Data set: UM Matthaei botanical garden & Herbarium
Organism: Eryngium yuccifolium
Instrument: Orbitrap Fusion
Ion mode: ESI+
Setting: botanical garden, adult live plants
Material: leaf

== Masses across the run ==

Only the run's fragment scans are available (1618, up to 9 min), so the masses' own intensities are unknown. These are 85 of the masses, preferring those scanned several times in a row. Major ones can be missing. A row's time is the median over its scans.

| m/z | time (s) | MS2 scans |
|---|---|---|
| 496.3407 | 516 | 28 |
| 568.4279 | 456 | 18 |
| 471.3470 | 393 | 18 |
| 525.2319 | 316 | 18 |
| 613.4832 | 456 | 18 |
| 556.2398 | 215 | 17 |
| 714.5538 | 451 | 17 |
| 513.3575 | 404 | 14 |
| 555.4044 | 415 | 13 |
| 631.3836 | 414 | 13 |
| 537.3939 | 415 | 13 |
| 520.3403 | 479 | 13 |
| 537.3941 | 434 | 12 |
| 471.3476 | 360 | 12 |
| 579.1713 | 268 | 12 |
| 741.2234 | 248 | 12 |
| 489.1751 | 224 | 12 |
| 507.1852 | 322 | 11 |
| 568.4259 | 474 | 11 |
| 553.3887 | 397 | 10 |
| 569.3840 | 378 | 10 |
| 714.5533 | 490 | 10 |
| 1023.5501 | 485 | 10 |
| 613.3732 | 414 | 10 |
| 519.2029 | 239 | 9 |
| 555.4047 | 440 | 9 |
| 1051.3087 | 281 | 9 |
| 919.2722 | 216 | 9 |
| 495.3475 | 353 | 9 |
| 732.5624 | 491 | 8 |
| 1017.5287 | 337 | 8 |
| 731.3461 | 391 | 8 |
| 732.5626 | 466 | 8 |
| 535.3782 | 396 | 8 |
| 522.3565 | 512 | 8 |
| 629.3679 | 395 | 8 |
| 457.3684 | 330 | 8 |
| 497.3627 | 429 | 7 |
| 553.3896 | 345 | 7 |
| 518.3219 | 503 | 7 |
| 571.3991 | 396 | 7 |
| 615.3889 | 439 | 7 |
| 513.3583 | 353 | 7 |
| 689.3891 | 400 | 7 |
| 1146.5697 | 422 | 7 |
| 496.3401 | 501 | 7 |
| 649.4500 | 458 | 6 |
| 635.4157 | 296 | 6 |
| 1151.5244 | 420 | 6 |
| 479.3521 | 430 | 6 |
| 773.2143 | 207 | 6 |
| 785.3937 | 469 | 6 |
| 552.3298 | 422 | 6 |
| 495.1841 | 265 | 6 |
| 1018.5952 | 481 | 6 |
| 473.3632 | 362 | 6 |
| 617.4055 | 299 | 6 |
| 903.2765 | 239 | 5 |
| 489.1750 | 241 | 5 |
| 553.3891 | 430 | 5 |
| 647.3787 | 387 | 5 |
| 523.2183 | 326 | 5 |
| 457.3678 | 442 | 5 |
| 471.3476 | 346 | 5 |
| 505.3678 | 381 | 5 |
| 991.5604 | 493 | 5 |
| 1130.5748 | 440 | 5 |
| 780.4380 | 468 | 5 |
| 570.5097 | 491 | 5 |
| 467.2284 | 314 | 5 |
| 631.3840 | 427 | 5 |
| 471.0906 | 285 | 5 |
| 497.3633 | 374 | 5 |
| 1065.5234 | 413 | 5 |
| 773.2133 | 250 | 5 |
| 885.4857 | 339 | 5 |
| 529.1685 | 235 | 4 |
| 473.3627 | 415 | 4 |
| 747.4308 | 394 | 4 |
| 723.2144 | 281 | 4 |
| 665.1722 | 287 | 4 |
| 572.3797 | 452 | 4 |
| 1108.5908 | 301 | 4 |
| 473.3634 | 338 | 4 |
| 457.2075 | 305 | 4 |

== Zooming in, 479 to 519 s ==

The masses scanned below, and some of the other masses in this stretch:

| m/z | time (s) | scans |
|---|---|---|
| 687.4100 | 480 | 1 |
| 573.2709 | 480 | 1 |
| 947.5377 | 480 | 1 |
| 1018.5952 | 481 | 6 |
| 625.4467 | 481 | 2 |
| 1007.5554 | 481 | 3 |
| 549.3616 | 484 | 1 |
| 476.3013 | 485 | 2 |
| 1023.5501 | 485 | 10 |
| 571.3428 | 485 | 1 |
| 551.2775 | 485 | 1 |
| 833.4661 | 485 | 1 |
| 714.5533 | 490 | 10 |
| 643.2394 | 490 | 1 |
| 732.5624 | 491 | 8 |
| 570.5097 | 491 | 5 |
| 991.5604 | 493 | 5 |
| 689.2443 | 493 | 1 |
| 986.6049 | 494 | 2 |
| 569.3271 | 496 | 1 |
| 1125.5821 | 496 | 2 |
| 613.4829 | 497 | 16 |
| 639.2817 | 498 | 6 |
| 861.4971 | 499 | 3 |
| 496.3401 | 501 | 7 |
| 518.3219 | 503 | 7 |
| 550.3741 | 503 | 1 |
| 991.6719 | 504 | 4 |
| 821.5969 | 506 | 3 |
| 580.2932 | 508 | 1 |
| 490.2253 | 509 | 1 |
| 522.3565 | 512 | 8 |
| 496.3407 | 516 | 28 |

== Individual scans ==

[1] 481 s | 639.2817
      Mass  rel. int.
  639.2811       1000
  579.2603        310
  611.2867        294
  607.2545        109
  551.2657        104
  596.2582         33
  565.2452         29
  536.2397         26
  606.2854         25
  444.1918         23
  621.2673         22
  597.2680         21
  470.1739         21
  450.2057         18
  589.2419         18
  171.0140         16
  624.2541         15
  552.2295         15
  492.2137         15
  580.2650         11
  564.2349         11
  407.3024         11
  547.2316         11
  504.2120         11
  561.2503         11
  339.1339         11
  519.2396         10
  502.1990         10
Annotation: C36H39N4O7+; most likely C36H38N4O7 as [M+H]+. No structure assigned. Confidence 0.76. Likely class: Tetrapyrroles and derivatives.
Ranked candidates:
  C=CC1=C(C)C(C=C2N=C(C3=c4[nH]c(=Cc5[nH]c(C=O)c(C)c5CC)c(C)c4C(=O)C3C(=O)OC)C(CCC(=O)OC)C2C)=NC1=O as [M+H]+: 27%
  C=CC1=C(C)C(=Cc2[nH]c(C3c4[nH]c(Cc5[nH]c(C=O)c(C)c5CCO)c(C)c4C(=O)C3C(=O)OC)c(CCC(=O)OC)c2C)NC1=O as [M+H-H2O]+: 4%
  not listed: 69%
Peak assignments:
  444.1918 = C26H26N3O4+
  492.2137 = C27H30N3O6+
  536.2397 = C29H34N3O7+
  551.2657 = C33H35N4O4+ loss of C3H4O3
  565.2452 = C33H33N4O5+ loss of C3H6O2
  579.2603 = C34H35N4O5+ loss of C2H4O2
  611.2867 = C35H39N4O6+ loss of CO
  639.2811 = precursor

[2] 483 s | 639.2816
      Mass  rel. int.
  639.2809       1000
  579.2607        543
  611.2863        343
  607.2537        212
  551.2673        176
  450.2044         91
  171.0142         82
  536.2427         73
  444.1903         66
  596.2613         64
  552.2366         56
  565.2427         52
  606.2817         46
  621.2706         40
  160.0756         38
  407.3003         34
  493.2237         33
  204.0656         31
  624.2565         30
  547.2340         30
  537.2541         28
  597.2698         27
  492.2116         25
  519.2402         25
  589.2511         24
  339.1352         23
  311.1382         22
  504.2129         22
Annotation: C36H39N4O7+; most likely C36H38N4O7 as [M+H]+. No structure assigned. Confidence 0.74. Likely class: Tetrapyrroles and derivatives.
Ranked candidates:
  C=CC1=C(C)C(C=C2N=C(C3=c4[nH]c(=Cc5[nH]c(C=O)c(C)c5CC)c(C)c4C(=O)C3C(=O)OC)C(CCC(=O)OC)C2C)=NC1=O as [M+H]+: 27%
  C=CC1=C(C)C(=Cc2[nH]c(C3c4[nH]c(Cc5[nH]c(C=O)c(C)c5CCO)c(C)c4C(=O)C3C(=O)OC)c(CCC(=O)OC)c2C)NC1=O as [M+H-H2O]+: 4%
  not listed: 69%
Peak assignments:
  160.0756 = C10H10NO+
  204.0656 = C11H10NO3+
  339.1352 = C19H19N2O4+
  450.2044 = C25H28N3O5+
  547.2340 = C33H31N4O4+ loss of C3H8O3
  551.2673 = C33H35N4O4+ loss of C3H4O3
  552.2366 = C32H32N4O5+•
  579.2607 = C34H35N4O5+ loss of C2H4O2
  611.2863 = C35H39N4O6+ loss of CO
  621.2706 = C36H37N4O6+ loss of H2O
  639.2809 = precursor

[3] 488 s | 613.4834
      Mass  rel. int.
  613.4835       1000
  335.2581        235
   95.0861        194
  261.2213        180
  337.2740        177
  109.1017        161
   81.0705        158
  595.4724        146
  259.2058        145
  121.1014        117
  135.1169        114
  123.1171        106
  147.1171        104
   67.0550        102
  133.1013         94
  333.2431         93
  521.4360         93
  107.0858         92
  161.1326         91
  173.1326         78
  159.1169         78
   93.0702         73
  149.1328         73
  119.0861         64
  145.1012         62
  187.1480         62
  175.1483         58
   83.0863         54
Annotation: C39H65O5+; most likely C39H64O5 as [M+H]+. No structure assigned. Confidence 0.98. Likely class: Glycerolipids.
Peak assignments:
  67.0550 = C5H7+
  81.0705 = C6H9+
  83.0863 = C6H11+
  93.0702 = C7H9+
  95.0861 = C7H11+
  107.0858 = C8H11+
  109.1017 = C8H13+
  119.0861 = C9H11+
  121.1014 = C9H13+
  123.1171 = C9H15+
  133.1013 = C10H13+
  135.1169 = C10H15+
  145.1012 = C11H13+
  147.1171 = C11H15+
  149.1328 = C11H17+
  159.1169 = C12H15+
  161.1326 = C12H17+
  173.1326 = C13H17+
  175.1483 = C13H19+
  187.1480 = C14H19+
  259.2058 = C18H27O+
  261.2213 = C18H29O+
  333.2431 = C21H33O3+
  335.2581 = C21H35O3+
  337.2740 = C21H37O3+
  521.4360 = C36H57O2+ loss of C3H8O3
  595.4724 = C39H63O4+ loss of H2O
  613.4835 = precursor

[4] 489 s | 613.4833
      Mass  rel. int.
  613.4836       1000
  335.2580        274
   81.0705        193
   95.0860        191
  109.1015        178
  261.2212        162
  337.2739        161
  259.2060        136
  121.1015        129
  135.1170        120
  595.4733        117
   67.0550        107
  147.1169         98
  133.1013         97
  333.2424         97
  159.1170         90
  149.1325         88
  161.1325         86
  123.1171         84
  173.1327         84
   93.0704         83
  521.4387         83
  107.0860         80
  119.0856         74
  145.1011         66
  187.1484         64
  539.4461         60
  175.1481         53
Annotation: C39H65O5+; most likely C39H64O5 as [M+H]+. No structure assigned. Confidence 0.98. Likely class: Glycerolipids.
Peak assignments:
  67.0550 = C5H7+
  81.0705 = C6H9+
  93.0704 = C7H9+
  95.0860 = C7H11+
  107.0860 = C8H11+
  109.1015 = C8H13+
  119.0856 = C9H11+
  121.1015 = C9H13+
  123.1171 = C9H15+
  133.1013 = C10H13+
  135.1170 = C10H15+
  145.1011 = C11H13+
  147.1169 = C11H15+
  149.1325 = C11H17+
  159.1170 = C12H15+
  161.1325 = C12H17+
  173.1327 = C13H17+
  175.1481 = C13H19+
  187.1484 = C14H19+
  259.2060 = C18H27O+
  261.2212 = C18H29O+
  333.2424 = C21H33O3+
  335.2580 = C21H35O3+
  337.2739 = C21H37O3+
  521.4387 = C36H57O2+ loss of C3H8O3
  539.4461 = C36H59O3+ loss of C3H6O2
  595.4733 = C39H63O4+ loss of H2O
  613.4836 = precursor

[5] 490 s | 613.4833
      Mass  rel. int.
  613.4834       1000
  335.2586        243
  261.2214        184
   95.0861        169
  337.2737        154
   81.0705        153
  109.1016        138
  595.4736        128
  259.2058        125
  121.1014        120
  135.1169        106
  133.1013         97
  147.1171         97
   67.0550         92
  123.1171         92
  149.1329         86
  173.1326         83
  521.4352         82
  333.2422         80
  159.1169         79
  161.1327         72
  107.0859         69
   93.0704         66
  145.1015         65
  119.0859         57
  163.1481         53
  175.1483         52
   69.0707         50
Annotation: C39H65O5+; most likely C39H64O5 as [M+H]+. No structure assigned. Confidence 0.98.
Peak assignments:
  67.0550 = C5H7+
  69.0707 = C5H9+
  81.0705 = C6H9+
  93.0704 = C7H9+
  95.0861 = C7H11+
  107.0859 = C8H11+
  109.1016 = C8H13+
  119.0859 = C9H11+
  121.1014 = C9H13+
  123.1171 = C9H15+
  133.1013 = C10H13+
  135.1169 = C10H15+
  145.1015 = C11H13+
  147.1171 = C11H15+
  149.1329 = C11H17+
  159.1169 = C12H15+
  161.1327 = C12H17+
  163.1481 = C12H19+
  173.1326 = C13H17+
  175.1483 = C13H19+
  259.2058 = C18H27O+
  261.2214 = C18H29O+
  333.2422 = C21H33O3+
  335.2586 = C21H35O3+
  337.2737 = C21H37O3+
  521.4352 = C36H57O2+ loss of C3H8O3
  595.4736 = C39H63O4+ loss of H2O
  613.4834 = precursor

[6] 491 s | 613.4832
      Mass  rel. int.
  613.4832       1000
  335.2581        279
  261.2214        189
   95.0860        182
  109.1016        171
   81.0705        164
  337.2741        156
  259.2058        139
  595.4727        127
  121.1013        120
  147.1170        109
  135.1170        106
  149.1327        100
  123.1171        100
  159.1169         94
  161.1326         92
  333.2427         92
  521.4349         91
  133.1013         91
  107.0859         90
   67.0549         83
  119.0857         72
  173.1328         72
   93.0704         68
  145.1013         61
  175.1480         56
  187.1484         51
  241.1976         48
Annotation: C39H65O5+; most likely C39H64O5 as [M+H]+. No structure assigned. Confidence 0.98. Likely class: Glycerolipids.
Peak assignments:
  67.0549 = C5H7+
  81.0705 = C6H9+
  93.0704 = C7H9+
  95.0860 = C7H11+
  107.0859 = C8H11+
  109.1016 = C8H13+
  119.0857 = C9H11+
  121.1013 = C9H13+
  123.1171 = C9H15+
  133.1013 = C10H13+
  135.1170 = C10H15+
  145.1013 = C11H13+
  147.1170 = C11H15+
  149.1327 = C11H17+
  159.1169 = C12H15+
  161.1326 = C12H17+
  173.1328 = C13H17+
  175.1480 = C13H19+
  187.1484 = C14H19+
  259.2058 = C18H27O+
  261.2214 = C18H29O+
  333.2427 = C21H33O3+
  335.2581 = C21H35O3+
  337.2741 = C21H37O3+
  595.4727 = C39H63O4+ loss of H2O
  613.4832 = precursor

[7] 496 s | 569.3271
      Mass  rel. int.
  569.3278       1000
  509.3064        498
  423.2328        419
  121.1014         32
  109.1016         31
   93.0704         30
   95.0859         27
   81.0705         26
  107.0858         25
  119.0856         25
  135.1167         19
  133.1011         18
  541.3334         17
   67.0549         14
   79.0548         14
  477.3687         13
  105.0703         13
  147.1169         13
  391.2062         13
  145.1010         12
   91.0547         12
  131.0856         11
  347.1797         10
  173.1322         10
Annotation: Tentative formulas, best first: C37H45O5+, score 0.68. If C37H45O5+: fragment formulas: 509.3064 C35H41O3+, 423.2328 C30H31O2+, 121.1014 C9H13+, 119.0856 C9H11+, 109.1016 C8H13+, 107.0858 C8H11+, 95.0859 C7H11+, 93.0704 C7H9+, 81.0705 C6H9+. Losses from the precursor: C2H4O2 to 509.3064.

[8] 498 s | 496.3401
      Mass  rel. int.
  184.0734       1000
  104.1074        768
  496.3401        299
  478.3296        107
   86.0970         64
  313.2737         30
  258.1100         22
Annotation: LPC 16:0, C24H50NO7P, [M+H]+; lysophosphatidylcholine by its class-specific fragments.
Peak assignments:
  86.0970 = C5H12N+
  104.1074 = C5H14NO+
  184.0734 = C5H15NO4P+
  478.3296 = C24H49NO6P+ loss of H2O
  496.3401 = precursor

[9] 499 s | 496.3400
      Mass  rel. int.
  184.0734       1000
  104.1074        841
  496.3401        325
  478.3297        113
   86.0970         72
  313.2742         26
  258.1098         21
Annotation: Lipid: LPC 16:0 (C24H50NO7P, [M+H]+).
Peak assignments:
  86.0970 = C5H12N+
  104.1074 = C5H14NO+
  184.0734 = C5H15NO4P+
  478.3297 = C24H49NO6P+ loss of H2O
  496.3401 = precursor

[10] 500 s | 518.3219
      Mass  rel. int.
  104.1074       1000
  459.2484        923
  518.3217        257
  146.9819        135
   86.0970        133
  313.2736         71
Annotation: Comes out with scan 8, and the two masses fit one molecule, C24H50NO7P, as [M+H]+ there and [M+Na]+ here. Lipid LPC 16:0 (C24H50NO7P, [M+Na]+), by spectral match.
Peak assignments:
  86.0970 = C5H12N+
  104.1074 = C5H14NO+
  146.9819 = C2H5NaO4P+
  313.2736 = C19H37O3+
  459.2484 = C21H41NaO7P+ loss of C3H9N
  518.3217 = precursor

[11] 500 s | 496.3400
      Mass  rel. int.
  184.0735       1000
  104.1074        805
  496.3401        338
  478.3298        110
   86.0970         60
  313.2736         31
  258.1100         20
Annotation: Level 3: LPC 16:0 | C24H50NO7P | [M+H]+.
Peak assignments:
  86.0970 = C5H12N+
  104.1074 = C5H14NO+
  184.0735 = C5H15NO4P+
  478.3298 = C24H49NO6P+ loss of H2O
  496.3401 = precursor

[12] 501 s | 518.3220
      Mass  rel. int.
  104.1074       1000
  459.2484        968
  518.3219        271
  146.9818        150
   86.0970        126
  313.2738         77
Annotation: Appears at about the same time as scan 8, and the two masses fit one molecule, C24H50NO7P, as [M+H]+ there and [M+Na]+ here. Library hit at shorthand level: LPC 16:0 | C24H50NO7P | [M+Na]+. Branching and the place of the chain on the backbone are not determined. Class: lysophosphatidylcholine.
Peak assignments:
  86.0970 = C5H12N+
  104.1074 = C5H14NO+
  146.9818 = C2H5NaO4P+
  313.2738 = C19H37O3+
  459.2484 = C21H41NaO7P+ loss of C3H9N
  518.3219 = precursor

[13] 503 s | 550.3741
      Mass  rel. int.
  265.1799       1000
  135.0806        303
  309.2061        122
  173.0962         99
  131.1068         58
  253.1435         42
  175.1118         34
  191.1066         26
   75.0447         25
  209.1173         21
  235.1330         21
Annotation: Tentatively CCCCOCCOCC(O)COc1ccc(C(C)(C)c2ccc(OCC(O)COCCCC)cc2)cc1 (C31H48O7, [M+NH4]+). Confidence 0.65. Likely class: Benzene and substituted derivatives.
Ranked candidates for C31H48O7 [M+NH4]+:
  CCCCOCCOCC(O)COc1ccc(C(C)(C)c2ccc(OCC(O)COCCCC)cc2)cc1: 65%
  CC(C)COCCOCC(O)COc1ccc(C(C)(C)c2ccc(OCC(O)COCC(C)C)cc2)cc1 (in silico): 3%
  not listed: 32%
Peak assignments:
  131.1068 = C7H15O2+
  135.0806 = C9H11O+
  173.0962 = C12H13O+
  253.1435 = C14H21O4+
  265.1799 = C16H25O3+
  309.2061 = C18H29O4+

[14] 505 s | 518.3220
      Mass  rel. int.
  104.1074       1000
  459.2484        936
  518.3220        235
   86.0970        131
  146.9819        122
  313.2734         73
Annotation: Comes out with scan 8, and the two masses fit one molecule, C24H50NO7P, as [M+H]+ there and [M+Na]+ here. C24H50NO7P, seen as [M+Na]+: LPC 16:0. The spectrum gives chain length, not branching or attachment site.
Peak assignments:
  86.0970 = C5H12N+
  104.1074 = C5H14NO+
  146.9819 = C2H5NaO4P+
  459.2484 = C21H41NaO7P+ loss of C3H9N
  518.3220 = precursor

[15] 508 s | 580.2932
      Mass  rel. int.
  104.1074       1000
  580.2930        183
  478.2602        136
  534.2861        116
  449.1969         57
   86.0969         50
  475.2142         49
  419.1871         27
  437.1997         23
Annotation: Tentative formulas, best first: C28H47NNaO8S+, score 0.30. Small ions: 104.1074 C5H14NO+. Commonly read as 104.1074 (choline), though other structures fit.

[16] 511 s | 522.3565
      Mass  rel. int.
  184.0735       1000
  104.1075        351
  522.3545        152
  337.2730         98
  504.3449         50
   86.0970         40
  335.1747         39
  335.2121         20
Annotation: Lipid: LPC 18:1 (C26H52NO7P, [M+H]+).
Peak assignments:
  104.1075 = C5H14NO+
  184.0735 = C5H15NO4P+
  504.3449 = C26H51NO6P+ loss of H2O
  522.3545 = precursor

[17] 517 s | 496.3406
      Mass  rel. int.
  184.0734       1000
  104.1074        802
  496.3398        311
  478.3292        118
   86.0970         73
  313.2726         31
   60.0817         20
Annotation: Level 3: LPC 16:0 | C24H50NO7P | [M+H]+.
Peak assignments:
  86.0970 = C5H12N+
  104.1074 = C5H14NO+
  184.0734 = C5H15NO4P+
  478.3292 = C24H49NO6P+ loss of H2O
  496.3398 = precursor

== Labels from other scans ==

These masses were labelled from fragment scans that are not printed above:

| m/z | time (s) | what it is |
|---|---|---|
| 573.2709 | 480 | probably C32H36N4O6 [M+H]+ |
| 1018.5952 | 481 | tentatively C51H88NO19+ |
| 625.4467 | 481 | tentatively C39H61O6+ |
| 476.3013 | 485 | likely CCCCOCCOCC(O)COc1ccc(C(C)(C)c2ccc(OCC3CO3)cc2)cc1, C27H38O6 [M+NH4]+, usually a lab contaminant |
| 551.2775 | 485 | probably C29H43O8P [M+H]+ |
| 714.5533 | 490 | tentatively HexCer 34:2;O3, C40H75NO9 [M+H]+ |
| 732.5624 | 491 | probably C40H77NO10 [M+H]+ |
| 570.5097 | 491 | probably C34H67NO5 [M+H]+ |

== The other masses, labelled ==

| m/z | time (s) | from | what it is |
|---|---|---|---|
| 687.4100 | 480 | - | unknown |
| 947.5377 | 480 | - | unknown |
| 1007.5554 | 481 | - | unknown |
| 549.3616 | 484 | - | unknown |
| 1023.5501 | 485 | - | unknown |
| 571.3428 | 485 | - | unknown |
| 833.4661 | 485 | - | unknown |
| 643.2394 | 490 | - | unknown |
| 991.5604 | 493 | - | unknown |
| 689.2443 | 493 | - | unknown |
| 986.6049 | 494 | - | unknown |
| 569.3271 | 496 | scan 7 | unknown |
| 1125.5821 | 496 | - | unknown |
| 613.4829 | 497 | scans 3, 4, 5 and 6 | probably C39H64O5 [M+H]+ |
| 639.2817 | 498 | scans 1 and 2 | probably C36H38N4O7 [M+H]+ |
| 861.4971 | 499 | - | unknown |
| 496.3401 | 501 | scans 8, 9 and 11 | LPC 16:0, C24H50NO7P [M+H]+ |
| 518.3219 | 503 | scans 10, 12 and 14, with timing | probably [M+Na]+ of the molecule that gives 496.3401 (LPC 16:0) |
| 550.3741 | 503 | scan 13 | tentatively CCCCOCCOCC(O)COc1ccc(C(C)(C)c2ccc(OCC(O)COCCCC)cc2)cc1, C31H48O7 [M+NH4]+, usually a lab contaminant |
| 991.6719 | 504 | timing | probably [2M+H]+ of the molecule that gives 496.3401 (LPC 16:0) |
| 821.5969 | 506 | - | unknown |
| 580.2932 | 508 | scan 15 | unknown |
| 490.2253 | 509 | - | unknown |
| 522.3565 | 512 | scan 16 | LPC 18:1, C26H52NO7P [M+H]+ |
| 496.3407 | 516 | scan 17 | LPC 16:0, C24H50NO7P [M+H]+ |

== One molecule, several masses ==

- At 501 s, 3 masses probably come from one molecule, LPC 16:0 (C24H50NO7P): 496.3401 [M+H]+, 518.3219 [M+Na]+ and 991.6719 [2M+H]+.